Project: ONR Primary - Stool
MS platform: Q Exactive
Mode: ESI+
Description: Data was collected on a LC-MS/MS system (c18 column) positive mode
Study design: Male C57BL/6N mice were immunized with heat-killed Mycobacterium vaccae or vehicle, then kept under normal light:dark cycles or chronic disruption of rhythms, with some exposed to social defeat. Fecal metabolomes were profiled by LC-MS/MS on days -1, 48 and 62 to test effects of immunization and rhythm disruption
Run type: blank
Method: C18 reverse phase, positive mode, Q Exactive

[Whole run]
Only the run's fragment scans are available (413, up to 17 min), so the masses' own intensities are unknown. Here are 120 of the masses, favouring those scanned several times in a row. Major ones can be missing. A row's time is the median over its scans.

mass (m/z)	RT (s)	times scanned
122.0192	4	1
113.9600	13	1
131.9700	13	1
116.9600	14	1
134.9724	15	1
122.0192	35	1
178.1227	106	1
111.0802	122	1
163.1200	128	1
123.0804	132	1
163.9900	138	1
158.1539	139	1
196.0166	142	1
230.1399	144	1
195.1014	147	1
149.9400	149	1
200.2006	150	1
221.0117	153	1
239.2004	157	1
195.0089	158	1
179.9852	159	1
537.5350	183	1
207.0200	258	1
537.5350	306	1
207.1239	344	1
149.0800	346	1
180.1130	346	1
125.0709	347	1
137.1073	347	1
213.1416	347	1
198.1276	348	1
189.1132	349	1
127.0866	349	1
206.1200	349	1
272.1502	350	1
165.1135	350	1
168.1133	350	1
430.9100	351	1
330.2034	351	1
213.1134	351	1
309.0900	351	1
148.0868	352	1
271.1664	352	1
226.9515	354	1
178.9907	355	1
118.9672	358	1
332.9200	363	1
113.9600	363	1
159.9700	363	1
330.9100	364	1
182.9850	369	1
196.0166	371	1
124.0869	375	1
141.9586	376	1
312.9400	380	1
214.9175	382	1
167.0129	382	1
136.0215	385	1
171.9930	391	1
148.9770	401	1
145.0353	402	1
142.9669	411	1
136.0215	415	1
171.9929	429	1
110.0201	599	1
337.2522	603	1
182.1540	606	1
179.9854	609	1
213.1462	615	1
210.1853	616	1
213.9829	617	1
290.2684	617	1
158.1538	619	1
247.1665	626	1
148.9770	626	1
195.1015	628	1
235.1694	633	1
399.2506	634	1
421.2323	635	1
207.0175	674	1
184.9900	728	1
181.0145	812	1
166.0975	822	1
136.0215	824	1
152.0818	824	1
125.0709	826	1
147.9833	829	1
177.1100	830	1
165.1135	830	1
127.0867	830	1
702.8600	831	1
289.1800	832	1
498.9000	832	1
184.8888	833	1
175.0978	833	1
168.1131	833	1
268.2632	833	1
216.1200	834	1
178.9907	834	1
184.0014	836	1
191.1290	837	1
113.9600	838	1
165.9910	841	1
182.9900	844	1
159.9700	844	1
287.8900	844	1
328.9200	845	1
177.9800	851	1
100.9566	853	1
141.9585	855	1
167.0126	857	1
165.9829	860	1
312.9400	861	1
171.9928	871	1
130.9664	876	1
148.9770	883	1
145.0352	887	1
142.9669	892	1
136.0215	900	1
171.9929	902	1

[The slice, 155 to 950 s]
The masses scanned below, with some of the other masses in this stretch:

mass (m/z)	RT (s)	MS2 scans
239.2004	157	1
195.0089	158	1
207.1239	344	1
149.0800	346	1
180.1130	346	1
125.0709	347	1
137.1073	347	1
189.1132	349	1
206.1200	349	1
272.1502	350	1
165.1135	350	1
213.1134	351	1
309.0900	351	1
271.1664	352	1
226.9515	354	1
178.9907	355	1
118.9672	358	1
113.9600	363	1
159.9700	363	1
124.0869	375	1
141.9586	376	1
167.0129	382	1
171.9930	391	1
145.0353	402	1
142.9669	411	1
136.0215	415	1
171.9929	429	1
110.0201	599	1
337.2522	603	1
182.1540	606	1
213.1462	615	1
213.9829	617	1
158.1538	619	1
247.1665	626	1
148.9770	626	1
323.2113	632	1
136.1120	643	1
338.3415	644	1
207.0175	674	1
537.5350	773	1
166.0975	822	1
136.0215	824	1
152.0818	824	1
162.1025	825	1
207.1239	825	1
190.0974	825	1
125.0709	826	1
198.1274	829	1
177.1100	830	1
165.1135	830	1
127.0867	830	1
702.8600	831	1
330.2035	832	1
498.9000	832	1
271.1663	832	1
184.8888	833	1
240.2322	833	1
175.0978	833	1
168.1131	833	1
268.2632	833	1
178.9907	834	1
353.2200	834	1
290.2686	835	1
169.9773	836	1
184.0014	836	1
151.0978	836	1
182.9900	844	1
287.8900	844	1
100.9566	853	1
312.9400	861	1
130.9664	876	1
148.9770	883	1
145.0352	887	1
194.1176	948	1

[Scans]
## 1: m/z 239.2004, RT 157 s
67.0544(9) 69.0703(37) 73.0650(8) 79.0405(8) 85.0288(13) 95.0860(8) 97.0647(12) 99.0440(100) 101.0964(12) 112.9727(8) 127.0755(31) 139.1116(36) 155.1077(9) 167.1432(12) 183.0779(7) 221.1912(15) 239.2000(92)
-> The ion is C15H27O2+.
Fragment ions: 239.2000: precursor | 167.1432: C11H19O+ | 139.1116: C9H15O+ | 127.0755: C7H11O2+ | 101.0964: C6H13O+ | 99.0440: C5H7O2+ | 97.0647: C6H9O+ | 95.0860: C7H11+ | 85.0288: C4H5O2+ | 73.0650: C4H9O+ | 69.0703: C5H9+ | 67.0544: C5H7+

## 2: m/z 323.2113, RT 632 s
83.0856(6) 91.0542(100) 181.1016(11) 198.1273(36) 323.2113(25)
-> C21H27N2O+; most likely C21H26N2O as [M+H]+. No structure assigned. Likely class: Benzene and substituted derivatives.
Chance of each structure for C21H26N2O [M+H]+: 3-Cyclohexyl-1,1-dibenzylurea, O=C(NC1CCCCC1)N(Cc1ccccc1)Cc1ccccc1: 29% | not listed: 71%
Fragment ions: 323.2113: precursor | 198.1273: C14H16N+ | 181.1016: C14H13+ | 91.0542: C7H7+ | 83.0856: C6H11+

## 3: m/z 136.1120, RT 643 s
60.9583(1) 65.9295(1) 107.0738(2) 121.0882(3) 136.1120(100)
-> The ion is C9H14N+.
Fragment ions: 136.1120: precursor | 121.0882: C8H11N+• | 107.0738: C7H9N+•

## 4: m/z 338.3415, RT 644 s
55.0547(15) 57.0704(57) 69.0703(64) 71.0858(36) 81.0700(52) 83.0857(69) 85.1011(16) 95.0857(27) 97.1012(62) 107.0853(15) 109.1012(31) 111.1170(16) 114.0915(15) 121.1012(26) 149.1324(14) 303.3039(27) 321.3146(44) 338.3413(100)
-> C22H43NO, seen as [M+H]+: FA 22:1 amide. (fatty acid amide).
Fragment ions: 338.3413: precursor | 321.3146: C22H41O+ | 303.3039: C22H39+ | 149.1324: C11H17+ | 121.1012: C9H13+ | 114.0915: C6H12NO+ | 111.1170: C8H15+ | 109.1012: C8H13+ | 107.0853: C8H11+ | 97.1012: C7H13+ | 95.0857: C7H11+ | 85.1011: C6H13+ | 83.0857: C6H11+ | 81.0700: C6H9+ | 71.0858: C5H11+ | 69.0703: C5H9+ | 57.0704: C4H9+ | 55.0547: C4H7+

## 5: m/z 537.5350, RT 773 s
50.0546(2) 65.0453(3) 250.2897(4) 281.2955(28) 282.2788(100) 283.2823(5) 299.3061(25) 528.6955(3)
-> C34H69N2O2+; most likely C34H68N2O2 as [M+H]+. No structure assigned. Likely class: Fatty Acyls.
Chance of each structure for C34H68N2O2 [M+H]+: N-[2-(hexadecanoylamino)ethyl]hexadecanamide, CCCCCCCCCCCCCCCC(=O)NCCNC(=O)CCCCCCCCCCCCCCC: 54% | not listed: 46%
Fragment ions: 299.3061: C18H39N2O+ | 282.2788: C18H36NO+ | 281.2955: C18H37N2+

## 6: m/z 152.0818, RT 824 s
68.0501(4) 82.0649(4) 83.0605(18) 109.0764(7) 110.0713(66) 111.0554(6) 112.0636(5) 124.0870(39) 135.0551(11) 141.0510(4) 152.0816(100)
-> The ion is C7H10N3O+.
Fragment ions: 152.0816: precursor | 135.0551: C7H7N2O+ | 124.0870: C6H10N3+ | 111.0554: C5H7N2O+ | 110.0713: C5H8N3+ | 109.0764: C6H9N2+ | 83.0605: C4H7N2+ | 82.0649: C5H8N+ | 68.0501: C4H6N+

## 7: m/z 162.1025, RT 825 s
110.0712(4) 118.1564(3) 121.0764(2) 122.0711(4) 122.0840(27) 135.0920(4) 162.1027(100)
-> C9H12N3+; most likely C9H11N3 as [M+H]+. No structure assigned.
Fragment ions: 162.1027: precursor | 135.0920: C8H11N2+ | 122.0840: C7H10N2+• | 122.0711: C6H8N3+ | 121.0764: C7H9N2+ | 110.0712: C5H8N3+

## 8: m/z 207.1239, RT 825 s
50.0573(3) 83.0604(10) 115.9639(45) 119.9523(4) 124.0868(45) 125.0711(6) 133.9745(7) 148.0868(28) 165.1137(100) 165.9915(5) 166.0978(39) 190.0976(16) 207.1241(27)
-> The ion is C10H15N4O+.
Fragment ions: 207.1241: precursor | 190.0976: C10H12N3O+ | 166.0978: C8H12N3O+ | 165.1137: C8H13N4+ | 148.0868: C8H10N3+ | 125.0711: C6H9N2O+ | 124.0868: C6H10N3+ | 83.0604: C4H7N2+

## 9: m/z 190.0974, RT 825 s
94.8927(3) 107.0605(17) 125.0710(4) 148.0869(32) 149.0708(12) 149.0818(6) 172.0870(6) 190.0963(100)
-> The ion is C10H12N3O+.
Fragment ions: 190.0963: precursor | 172.0870: C10H10N3+ | 149.0708: C8H9N2O+ | 148.0869: C8H10N3+ | 125.0710: C6H9N2O+ | 107.0605: C6H7N2+

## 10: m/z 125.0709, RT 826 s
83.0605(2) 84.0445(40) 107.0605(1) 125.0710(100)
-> The ion is C6H9N2O+.
Fragment ions: 125.0710: precursor | 84.0445: C4H6NO+ | 83.0605: C4H7N2+

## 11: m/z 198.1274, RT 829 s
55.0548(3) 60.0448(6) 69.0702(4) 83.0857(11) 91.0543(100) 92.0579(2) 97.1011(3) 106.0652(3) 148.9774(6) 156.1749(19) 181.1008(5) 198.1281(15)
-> The ion is C14H16N+. Likely class: Benzene and substituted derivatives.
Fragment ions: 198.1281: precursor | 181.1008: C14H13+ | 91.0543: C7H7+ | 83.0857: C6H11+ | 69.0702: C5H9+

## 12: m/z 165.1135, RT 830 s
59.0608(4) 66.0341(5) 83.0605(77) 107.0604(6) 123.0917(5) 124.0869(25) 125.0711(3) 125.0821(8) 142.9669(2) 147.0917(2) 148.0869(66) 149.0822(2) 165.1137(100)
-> The ion is C8H13N4+.
Fragment ions: 165.1137: precursor | 148.0869: C8H10N3+ | 125.0821: C5H9N4+ | 124.0869: C6H10N3+ | 123.0917: C7H11N2+ | 107.0604: C6H7N2+ | 83.0605: C4H7N2+ | 66.0341: C4H4N+ | 59.0608: C2H7N2+

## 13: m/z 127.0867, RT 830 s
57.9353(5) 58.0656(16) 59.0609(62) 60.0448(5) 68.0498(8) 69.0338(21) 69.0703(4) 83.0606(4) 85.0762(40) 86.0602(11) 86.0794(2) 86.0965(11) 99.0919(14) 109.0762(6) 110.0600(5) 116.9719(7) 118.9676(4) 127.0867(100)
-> The ion is C6H11N2O+.
Fragment ions: 127.0867: precursor | 110.0600: C6H8NO+ | 109.0762: C6H9N2+ | 99.0919: C5H11N2+ | 86.0602: C4H8NO+ | 85.0762: C4H9N2+ | 83.0606: C4H7N2+ | 69.0703: C5H9+ | 69.0338: C4H5O+ | 68.0498: C4H6N+ | 60.0448: C2H6NO+ | 59.0609: C2H7N2+ | 58.0656: C3H8N+

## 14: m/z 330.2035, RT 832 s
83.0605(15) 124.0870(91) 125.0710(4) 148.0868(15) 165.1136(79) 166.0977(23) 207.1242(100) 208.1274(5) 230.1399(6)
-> No confident formula. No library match.

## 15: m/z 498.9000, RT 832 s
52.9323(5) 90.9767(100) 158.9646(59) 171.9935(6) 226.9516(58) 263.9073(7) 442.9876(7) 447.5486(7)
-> Reads as salt cluster ion.

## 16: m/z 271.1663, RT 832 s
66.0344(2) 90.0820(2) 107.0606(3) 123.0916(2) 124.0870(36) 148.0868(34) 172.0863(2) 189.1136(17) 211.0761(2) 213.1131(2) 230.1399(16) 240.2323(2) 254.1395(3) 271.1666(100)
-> Best ion formula, uncertain: C14H19N6+.
Fragment ions: 271.1666: precursor | 254.1395: C14H16N5+ | 230.1399: C12H16N5+ | 213.1131: C12H13N4+ | 189.1136: C10H13N4+ | 172.0863: C10H10N3+ | 148.0868: C8H10N3+ | 124.0870: C6H10N3+ | 123.0916: C7H11N2+ | 107.0606: C6H7N2+ | 66.0344: C4H4N+

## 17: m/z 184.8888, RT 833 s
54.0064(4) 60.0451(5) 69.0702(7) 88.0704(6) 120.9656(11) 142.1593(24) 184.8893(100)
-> Reads as inorganic or metal-containing ion. This scan alone may not settle the call.

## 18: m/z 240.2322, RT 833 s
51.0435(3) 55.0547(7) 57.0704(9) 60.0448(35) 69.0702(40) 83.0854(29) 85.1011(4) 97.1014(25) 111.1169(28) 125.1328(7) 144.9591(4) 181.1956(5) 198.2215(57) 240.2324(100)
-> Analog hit: N-(10-hydroxy-10-methylundecyl)acetamide | CC(=O)NCCCCCCCCCC(C)(C)O | [M+H-H2O]+ | delta +14.0157 | +CH2. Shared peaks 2, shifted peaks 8. That gives C15H30NO+. Probably one more CH2 (methylated form or homolog); the site is not known. The link is tentative.
Fragment ions: 240.2324: precursor | 198.2215: C13H28N+ | 125.1328: C9H17+ | 111.1169: C8H15+ | 97.1014: C7H13+ | 85.1011: C6H13+ | 83.0854: C6H11+ | 69.0702: C5H9+ | 60.0448: C2H6NO+ | 57.0704: C4H9+ | 55.0547: C4H7+

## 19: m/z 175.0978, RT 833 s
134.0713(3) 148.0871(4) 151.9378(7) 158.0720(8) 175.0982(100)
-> The ion is C9H11N4+.
Fragment ions: 175.0982: precursor | 158.0720: C9H8N3+ | 148.0871: C8H10N3+ | 134.0713: C7H8N3+

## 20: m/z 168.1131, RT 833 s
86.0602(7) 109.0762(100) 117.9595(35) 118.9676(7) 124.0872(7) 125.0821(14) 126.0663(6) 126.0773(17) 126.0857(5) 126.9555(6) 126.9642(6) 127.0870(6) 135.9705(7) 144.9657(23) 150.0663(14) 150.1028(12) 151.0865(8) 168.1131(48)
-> C8H14N3O+; most likely C8H13N3O as [M+H]+. No structure assigned.
Chance of each structure for C8H13N3O [M+H]+: CC(=O)N(C)CCc1c[nH]cn1 (in silico): 12% | not listed: 88%
Fragment ions: 168.1131: precursor | 151.0865: C8H11N2O+ | 150.1028: C8H12N3+ | 127.0870: C6H11N2O+ | 126.0663: C5H8N3O+ | 124.0872: C6H10N3+ | 109.0762: C6H9N2+ | 86.0602: C4H8NO+

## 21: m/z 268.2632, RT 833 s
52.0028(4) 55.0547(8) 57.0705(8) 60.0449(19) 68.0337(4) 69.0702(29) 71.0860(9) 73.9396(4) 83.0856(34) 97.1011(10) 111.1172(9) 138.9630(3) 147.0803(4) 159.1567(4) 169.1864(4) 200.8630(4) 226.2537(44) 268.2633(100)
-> The ion is C17H34NO+.
Fragment ions: 268.2633: precursor | 226.2537: C15H32N+ | 111.1172: C8H15+ | 97.1011: C7H13+ | 83.0856: C6H11+ | 71.0860: C5H11+ | 69.0702: C5H9+ | 60.0449: C2H6NO+ | 57.0705: C4H9+ | 55.0547: C4H7+

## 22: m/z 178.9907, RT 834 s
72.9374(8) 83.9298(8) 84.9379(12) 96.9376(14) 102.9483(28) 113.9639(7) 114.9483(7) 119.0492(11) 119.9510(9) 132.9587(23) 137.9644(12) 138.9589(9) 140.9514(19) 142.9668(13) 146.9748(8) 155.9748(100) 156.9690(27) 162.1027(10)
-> Reads as inorganic or metal-containing ion.

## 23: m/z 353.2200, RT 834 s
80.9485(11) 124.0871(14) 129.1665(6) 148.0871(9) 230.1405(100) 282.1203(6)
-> No confident formula. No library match.

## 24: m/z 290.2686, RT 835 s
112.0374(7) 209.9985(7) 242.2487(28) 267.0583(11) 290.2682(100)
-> The ion is C16H36NO3+.
Chance of each structure: 16-hydroxypalmitic acid, O=C(O)CCCCCCCCCCCCCCCO as [M+NH4]+: 11% | hydroxyhexadecanoate, CCCCCCCCCCCCCCC(O)C(=O)O as [M+NH4]+: 3% | dodecyl-hydroxy-bis(2-hydroxyethyl)azanium, CCCCCCCCCCCC[N+](O)(CCO)CCO as [M]+: 3% | not listed: 83%
Fragment ions: 290.2682: precursor | 242.2487: C15H32NO+

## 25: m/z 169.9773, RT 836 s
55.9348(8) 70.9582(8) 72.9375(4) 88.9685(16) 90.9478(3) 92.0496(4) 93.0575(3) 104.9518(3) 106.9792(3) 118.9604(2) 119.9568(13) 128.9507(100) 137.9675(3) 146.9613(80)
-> Reads as inorganic or metal-containing ion.

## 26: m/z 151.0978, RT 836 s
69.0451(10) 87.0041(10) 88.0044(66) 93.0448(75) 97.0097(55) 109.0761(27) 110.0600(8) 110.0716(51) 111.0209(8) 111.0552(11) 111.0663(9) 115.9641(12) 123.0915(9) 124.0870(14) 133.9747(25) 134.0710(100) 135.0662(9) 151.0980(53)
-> The ion is C7H11N4+.
Fragment ions: 151.0980: precursor | 135.0662: C6H7N4+ | 134.0710: C7H8N3+ | 124.0870: C6H10N3+ | 111.0663: C4H7N4+ | 110.0716: C5H8N3+ | 109.0761: C6H9N2+ | 93.0448: C5H5N2+ | 69.0451: C3H5N2+

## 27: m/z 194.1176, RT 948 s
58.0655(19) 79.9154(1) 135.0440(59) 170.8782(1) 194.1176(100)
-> C11H16NO2+; most likely C11H15NO2 as [M+H]+. No structure assigned.
Chance of each structure for C11H15NO2 [M+H]+: 1,3-Benzodioxolylbutanamine, CCC(N)Cc1ccc2c(c1)OCO2: 20% | 3-[[ethyl(methyl)amino]methyl]benzoic acid, CCN(C)Cc1cccc(C(=O)O)c1: 5% | not listed: 75%
Fragment ions: 194.1176: precursor | 135.0440: C8H7O2+ | 58.0655: C3H8N+

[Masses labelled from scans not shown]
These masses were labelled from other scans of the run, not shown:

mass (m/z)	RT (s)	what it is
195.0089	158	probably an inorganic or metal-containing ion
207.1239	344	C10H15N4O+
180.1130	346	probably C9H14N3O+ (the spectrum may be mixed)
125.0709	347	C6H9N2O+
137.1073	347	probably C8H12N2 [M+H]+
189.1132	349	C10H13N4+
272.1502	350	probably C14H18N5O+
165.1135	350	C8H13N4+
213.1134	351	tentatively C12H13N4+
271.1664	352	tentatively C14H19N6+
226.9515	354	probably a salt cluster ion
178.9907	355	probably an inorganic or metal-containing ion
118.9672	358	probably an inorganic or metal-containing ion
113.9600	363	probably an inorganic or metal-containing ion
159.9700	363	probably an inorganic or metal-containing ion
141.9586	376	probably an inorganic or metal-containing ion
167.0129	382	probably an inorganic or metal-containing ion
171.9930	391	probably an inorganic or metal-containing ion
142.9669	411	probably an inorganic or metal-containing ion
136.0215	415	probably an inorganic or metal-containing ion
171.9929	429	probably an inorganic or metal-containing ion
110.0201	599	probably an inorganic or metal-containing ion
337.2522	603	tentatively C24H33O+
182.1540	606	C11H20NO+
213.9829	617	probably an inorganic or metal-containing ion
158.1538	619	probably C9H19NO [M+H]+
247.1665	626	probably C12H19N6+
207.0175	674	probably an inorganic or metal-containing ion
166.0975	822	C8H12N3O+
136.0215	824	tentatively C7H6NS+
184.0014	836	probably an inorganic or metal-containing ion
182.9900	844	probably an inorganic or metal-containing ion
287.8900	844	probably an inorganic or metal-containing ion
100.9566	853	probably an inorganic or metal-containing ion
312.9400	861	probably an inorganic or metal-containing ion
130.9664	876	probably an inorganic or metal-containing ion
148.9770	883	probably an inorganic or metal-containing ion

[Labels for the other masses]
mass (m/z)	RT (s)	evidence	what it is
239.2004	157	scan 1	C15H27O2+
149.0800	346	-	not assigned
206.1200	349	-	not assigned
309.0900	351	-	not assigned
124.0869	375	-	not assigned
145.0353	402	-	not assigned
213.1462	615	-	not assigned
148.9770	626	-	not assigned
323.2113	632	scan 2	probably C21H26N2O [M+H]+
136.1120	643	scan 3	C9H14N+
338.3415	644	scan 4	putatively FA 22:1 amide, C22H43NO [M+H]+, usually a lab contaminant
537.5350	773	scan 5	probably C34H68N2O2 [M+H]+
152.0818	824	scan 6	C7H10N3O+
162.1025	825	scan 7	probably C9H11N3 [M+H]+
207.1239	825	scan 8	C10H15N4O+
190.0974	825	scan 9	C10H12N3O+
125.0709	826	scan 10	C6H9N2O+
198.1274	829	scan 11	C14H16N+
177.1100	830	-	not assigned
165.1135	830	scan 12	C8H13N4+
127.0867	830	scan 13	C6H11N2O+
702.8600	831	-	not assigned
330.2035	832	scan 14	not assigned
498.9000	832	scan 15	probably a salt cluster ion
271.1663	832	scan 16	tentatively C14H19N6+
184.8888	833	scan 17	probably an inorganic or metal-containing ion
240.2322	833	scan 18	C15H30NO+
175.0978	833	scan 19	C9H11N4+
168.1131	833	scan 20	probably C8H13N3O [M+H]+
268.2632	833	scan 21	C17H34NO+
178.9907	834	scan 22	probably an inorganic or metal-containing ion
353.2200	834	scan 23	not assigned
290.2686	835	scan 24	C16H36NO3+
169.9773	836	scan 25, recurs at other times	probably an inorganic or metal-containing ion (perhaps background, or a peak's tail)
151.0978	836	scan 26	C7H11N4+
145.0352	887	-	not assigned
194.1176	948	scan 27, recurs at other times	probably C11H15NO2 [M+H]+ (perhaps background, or a peak's tail)